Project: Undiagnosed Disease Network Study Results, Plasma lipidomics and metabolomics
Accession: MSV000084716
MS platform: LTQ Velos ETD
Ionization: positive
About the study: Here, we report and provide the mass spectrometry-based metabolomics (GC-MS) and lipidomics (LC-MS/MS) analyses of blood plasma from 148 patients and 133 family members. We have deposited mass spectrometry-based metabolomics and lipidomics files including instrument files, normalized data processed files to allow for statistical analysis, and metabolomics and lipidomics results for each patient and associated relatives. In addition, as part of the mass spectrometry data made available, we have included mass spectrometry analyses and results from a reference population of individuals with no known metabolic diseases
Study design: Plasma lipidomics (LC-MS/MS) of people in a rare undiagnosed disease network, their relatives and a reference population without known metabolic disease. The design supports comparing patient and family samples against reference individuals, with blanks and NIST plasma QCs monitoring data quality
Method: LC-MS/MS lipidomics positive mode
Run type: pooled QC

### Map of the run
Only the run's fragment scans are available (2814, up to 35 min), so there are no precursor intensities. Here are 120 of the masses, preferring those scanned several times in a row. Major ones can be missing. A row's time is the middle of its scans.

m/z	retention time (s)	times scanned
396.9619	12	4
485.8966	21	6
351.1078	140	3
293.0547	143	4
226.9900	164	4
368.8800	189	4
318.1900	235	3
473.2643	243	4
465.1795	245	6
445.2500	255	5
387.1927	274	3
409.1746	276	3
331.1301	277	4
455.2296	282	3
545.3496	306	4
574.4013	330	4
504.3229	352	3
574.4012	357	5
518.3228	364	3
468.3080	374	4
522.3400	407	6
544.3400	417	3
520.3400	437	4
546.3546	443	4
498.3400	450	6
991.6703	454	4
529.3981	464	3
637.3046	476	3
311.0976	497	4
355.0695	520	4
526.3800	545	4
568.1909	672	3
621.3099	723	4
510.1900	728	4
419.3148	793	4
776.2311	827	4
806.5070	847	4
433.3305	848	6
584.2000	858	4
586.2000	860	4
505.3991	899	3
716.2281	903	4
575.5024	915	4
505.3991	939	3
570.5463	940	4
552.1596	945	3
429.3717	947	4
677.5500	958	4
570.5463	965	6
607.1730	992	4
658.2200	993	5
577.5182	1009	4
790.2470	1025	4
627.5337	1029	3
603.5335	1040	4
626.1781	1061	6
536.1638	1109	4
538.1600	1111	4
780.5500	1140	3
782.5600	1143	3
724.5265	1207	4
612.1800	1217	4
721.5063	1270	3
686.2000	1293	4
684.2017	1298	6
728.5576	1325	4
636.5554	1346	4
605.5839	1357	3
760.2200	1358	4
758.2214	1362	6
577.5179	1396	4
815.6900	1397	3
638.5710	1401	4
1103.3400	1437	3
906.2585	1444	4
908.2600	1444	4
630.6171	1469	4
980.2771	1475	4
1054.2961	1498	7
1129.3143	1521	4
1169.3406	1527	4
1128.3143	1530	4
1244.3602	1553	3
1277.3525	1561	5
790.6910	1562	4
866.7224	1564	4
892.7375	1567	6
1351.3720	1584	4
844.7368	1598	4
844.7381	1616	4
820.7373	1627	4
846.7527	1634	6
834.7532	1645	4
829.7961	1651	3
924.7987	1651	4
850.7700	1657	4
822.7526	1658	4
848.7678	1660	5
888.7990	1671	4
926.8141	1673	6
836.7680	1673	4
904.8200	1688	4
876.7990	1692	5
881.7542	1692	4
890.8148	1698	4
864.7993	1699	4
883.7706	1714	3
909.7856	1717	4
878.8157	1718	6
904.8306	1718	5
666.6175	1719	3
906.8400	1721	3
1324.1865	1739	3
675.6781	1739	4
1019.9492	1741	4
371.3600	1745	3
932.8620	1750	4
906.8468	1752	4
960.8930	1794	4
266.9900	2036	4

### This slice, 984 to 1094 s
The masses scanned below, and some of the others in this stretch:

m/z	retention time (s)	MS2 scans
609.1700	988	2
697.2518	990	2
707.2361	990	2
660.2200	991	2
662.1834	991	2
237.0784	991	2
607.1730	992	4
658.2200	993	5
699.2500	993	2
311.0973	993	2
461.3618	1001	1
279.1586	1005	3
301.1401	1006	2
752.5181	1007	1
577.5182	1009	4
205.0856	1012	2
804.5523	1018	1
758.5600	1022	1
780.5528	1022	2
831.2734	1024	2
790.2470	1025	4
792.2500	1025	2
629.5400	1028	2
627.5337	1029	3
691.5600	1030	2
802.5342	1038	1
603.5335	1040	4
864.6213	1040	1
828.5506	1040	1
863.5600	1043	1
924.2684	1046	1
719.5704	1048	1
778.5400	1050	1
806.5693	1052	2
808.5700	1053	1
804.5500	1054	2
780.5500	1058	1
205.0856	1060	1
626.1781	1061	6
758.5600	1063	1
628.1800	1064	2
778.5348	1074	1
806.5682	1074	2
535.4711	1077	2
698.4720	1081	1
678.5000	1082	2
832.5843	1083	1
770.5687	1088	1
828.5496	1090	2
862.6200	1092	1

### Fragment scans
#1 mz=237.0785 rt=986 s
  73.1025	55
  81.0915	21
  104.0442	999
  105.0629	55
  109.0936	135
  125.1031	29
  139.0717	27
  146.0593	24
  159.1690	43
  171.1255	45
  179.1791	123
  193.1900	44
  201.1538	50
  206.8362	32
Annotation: Best ion formula, uncertain: C12H14ClN2O+. This scan alone may not settle the call. Some main peaks are unassigned, so the spectrum may be mixed.

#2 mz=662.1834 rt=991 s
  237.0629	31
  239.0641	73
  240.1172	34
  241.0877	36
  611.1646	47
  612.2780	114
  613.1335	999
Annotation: Formula candidates: C32H33NNaO13+ 0.21.

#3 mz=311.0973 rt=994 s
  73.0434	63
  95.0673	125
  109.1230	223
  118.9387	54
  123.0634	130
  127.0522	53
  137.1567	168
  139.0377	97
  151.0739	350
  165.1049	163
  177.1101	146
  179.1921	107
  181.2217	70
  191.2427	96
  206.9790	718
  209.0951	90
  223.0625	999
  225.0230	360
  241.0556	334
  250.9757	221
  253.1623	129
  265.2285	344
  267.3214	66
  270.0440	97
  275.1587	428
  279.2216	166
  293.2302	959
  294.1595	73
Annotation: Likely siloxane background ion. This scan alone may not settle the call.

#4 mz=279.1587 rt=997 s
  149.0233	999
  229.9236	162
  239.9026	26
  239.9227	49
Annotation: Ion C16H23O4+, likely [M+H]+ of C16H22O4; structure open.
Peak formulas, by exact mass: 149.0233 = C8H5O3+

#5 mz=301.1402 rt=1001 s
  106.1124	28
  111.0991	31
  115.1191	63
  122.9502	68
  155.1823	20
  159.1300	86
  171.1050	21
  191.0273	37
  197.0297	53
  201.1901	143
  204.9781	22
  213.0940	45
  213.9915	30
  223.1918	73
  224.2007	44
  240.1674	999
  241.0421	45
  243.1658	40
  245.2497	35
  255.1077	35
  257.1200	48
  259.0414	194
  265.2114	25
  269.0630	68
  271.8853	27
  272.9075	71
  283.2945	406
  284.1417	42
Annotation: Best ion formula, uncertain: C16H22NaO4+. This scan alone may not settle the call. Some main peaks are unassigned, so the spectrum may be mixed.

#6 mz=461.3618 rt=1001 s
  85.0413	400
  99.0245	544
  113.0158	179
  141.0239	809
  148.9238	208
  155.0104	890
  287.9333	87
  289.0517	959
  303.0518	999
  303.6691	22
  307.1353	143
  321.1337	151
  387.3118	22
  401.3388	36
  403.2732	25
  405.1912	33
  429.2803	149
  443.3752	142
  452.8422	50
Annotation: Composition C29H49O4+; not identified further. This scan alone may not settle the call. Some main peaks are unassigned, so the spectrum may be mixed.

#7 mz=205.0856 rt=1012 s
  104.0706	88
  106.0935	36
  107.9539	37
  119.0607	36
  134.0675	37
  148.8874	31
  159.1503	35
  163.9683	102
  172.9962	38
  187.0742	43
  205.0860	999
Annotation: Best ion formula, uncertain: C12H13O3+. This scan alone may not settle the call.

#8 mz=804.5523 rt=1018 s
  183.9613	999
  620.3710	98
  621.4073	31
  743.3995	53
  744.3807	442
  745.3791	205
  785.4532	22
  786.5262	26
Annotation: Best ion formula, uncertain: C46H79NO8P+. This scan alone may not settle the call. Some main peaks are unassigned, so the spectrum may be mixed.

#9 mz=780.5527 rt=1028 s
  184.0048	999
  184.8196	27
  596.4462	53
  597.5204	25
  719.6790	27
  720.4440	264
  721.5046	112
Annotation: Best ion formula, uncertain: C44H79NO8P+. Some main peaks are unassigned, so the spectrum may be mixed.

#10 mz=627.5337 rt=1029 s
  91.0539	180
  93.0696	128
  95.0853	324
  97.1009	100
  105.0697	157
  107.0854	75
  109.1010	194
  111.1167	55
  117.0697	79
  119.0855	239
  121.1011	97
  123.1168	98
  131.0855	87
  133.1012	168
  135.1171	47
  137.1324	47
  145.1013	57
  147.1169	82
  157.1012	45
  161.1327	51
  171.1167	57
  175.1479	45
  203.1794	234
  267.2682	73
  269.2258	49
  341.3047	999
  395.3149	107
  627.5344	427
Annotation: Best ion formula, uncertain: C41H71O4+.
Peak formulas, by exact mass: 91.0539 = C7H7+; 93.0696 = C7H9+; 95.0853 = C7H11+; 97.1009 = C7H13+; 105.0697 = C8H9+; 107.0854 = C8H11+; 109.1010 = C8H13+; 111.1167 = C8H15+; 117.0697 = C9H9+; 119.0855 = C9H11+; 121.1011 = C9H13+; 123.1168 = C9H15+; 131.0855 = C10H11+; 133.1012 = C10H13+; 135.1171 = C10H15+; 137.1324 = C10H17+; 145.1013 = C11H13+; 147.1169 = C11H15+; 157.1012 = C12H13+; 161.1327 = C12H17+; 171.1167 = C13H15+; 175.1479 = C13H19+; 203.1794 = C15H23+; 267.2682 = C18H35O+; 269.2258 = C20H29+; 341.3047 = C21H41O3+; 395.3149 = C24H43O4+; 627.5344 = C41H71O4+ (precursor)

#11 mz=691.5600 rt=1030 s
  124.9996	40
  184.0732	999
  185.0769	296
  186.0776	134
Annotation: Likely inorganic or metal-containing ion. This scan alone may not settle the call.

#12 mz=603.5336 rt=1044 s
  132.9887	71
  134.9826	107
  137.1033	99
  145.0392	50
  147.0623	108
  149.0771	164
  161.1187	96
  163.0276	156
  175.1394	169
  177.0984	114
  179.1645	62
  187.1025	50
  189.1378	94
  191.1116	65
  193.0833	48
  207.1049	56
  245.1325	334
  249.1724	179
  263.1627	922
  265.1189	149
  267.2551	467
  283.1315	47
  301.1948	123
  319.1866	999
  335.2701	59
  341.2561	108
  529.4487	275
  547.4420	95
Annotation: Best ion formula, uncertain: C39H71O4+. This scan alone may not settle the call. Some main peaks are unassigned, so the spectrum may be mixed.

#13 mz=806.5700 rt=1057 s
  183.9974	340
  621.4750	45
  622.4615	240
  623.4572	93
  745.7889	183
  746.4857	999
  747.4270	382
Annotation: Ion C46H81NO8P+, likely [M+H]+ of C46H80NO8P; structure open. This scan alone may not settle the call.
Peak formulas, by exact mass: 622.4615 = C36H65NO5P+; 746.4857 = C43H71O8P+•

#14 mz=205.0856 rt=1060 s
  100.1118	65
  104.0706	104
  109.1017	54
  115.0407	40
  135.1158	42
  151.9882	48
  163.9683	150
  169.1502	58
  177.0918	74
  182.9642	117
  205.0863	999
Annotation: Best ion formula, uncertain: C12H13O3+. This scan alone may not settle the call.

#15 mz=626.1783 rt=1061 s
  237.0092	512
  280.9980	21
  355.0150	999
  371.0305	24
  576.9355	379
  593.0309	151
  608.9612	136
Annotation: Likely siloxane background ion. This scan alone may not settle the call.

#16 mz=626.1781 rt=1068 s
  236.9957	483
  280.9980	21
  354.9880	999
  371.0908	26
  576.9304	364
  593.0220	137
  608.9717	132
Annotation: Likely siloxane background ion. This scan alone may not settle the call.

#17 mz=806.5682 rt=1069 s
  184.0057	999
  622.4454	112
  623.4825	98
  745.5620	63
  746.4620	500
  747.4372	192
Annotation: Best ion formula, uncertain: C46H81NO8P+.

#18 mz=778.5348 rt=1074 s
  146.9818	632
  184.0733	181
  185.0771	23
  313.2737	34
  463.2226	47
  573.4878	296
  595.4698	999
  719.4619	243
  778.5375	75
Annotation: Best ion formula, uncertain: C42H78NNaO8P+. Likely class: Glycerophospholipids.
Peak formulas, by exact mass: 146.9818 = C2H5NaO4P+; 463.2226 = C23H37NaO6P+; 573.4878 = C37H65O4+; 719.4619 = C39H69NaO8P+ (loss of C3H9N); 778.5375 = C42H78NNaO8P+ (precursor)

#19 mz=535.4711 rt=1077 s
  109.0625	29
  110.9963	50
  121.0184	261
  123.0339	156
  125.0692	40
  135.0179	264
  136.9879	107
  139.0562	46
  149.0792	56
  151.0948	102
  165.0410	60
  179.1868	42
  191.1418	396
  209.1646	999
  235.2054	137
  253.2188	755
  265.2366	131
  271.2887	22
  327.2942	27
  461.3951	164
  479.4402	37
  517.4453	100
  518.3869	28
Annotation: Composition C34H63O4+; not identified further. This scan alone may not settle the call. Some main peaks are unassigned, so the spectrum may be mixed.

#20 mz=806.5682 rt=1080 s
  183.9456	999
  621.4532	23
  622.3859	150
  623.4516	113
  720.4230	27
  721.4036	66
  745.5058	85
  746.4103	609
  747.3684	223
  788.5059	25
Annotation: Best ion formula, uncertain: C46H81NO8P+. Some main peaks are unassigned, so the spectrum may be mixed.

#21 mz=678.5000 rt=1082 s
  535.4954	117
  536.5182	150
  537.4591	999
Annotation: Best ion formula, uncertain: C36H71NO8P+. What was isolated is the M+2 isotope of that ion.

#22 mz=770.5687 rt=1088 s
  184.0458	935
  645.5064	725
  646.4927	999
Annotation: Best ion formula, uncertain: C43H81NO8P+. This scan alone may not settle the call.

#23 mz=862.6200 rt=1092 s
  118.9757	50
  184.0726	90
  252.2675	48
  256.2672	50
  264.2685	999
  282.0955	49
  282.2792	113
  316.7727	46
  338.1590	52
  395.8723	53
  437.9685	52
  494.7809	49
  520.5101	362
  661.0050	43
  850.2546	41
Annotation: Tentatively the lipid Hex2Cer 34:1;O2 (C46H87NO13, [M+H]+).
Peak formulas, by exact mass: 252.2675 = C17H34N+; 264.2685 = C18H34N+; 282.2792 = C18H36NO+; 338.1590 = C17H24NO6+; 520.5101 = C34H66NO2+

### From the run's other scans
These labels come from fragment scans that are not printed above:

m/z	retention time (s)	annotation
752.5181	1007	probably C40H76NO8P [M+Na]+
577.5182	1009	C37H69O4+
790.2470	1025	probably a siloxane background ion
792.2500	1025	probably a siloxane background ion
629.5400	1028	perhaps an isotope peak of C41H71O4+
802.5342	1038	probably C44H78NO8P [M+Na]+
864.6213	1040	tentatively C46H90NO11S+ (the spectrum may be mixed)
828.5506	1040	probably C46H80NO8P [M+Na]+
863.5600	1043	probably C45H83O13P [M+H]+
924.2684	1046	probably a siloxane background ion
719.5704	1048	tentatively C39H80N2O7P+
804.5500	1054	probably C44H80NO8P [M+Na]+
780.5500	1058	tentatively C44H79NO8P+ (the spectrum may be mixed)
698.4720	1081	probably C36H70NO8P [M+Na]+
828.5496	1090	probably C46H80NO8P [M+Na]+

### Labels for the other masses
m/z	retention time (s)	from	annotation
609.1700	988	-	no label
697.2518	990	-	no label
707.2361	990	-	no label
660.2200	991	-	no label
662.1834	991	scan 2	no label
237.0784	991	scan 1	tentatively C12H14ClN2O+ (the spectrum may be mixed)
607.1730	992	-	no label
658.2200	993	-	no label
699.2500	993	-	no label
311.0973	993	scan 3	probably a siloxane background ion
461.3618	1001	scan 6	probably C29H49O4+ (the spectrum may be mixed)
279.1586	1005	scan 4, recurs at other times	probably C16H22O4 [M+H]+ (perhaps background, or a peak's tail)
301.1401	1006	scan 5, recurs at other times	tentatively C16H22NaO4+ (the spectrum may be mixed) (perhaps background, or a peak's tail)
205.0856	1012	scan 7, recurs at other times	tentatively C12H13O3+ (perhaps background, or a peak's tail)
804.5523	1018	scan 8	tentatively C46H79NO8P+ (the spectrum may be mixed)
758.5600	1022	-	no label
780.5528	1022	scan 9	tentatively C44H79NO8P+ (the spectrum may be mixed)
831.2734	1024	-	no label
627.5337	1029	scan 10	tentatively C41H71O4+
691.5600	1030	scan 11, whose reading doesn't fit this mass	no label
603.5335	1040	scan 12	tentatively C39H71O4+ (the spectrum may be mixed)
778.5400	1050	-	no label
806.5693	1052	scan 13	probably C46H80NO8P [M+H]+
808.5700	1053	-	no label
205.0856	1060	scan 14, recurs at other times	tentatively C12H13O3+ (perhaps background, or a peak's tail)
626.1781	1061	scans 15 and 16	probably a siloxane background ion
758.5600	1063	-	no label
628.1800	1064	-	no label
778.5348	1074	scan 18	tentatively C42H78NNaO8P+
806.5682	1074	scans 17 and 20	tentatively C46H81NO8P+
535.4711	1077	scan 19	probably C34H63O4+ (the spectrum may be mixed)
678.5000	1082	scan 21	perhaps an isotope peak of C36H71NO8P+
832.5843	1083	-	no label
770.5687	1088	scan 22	tentatively C43H81NO8P+
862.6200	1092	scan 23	tentatively Hex2Cer 34:1;O2, C46H87NO13 [M+H]+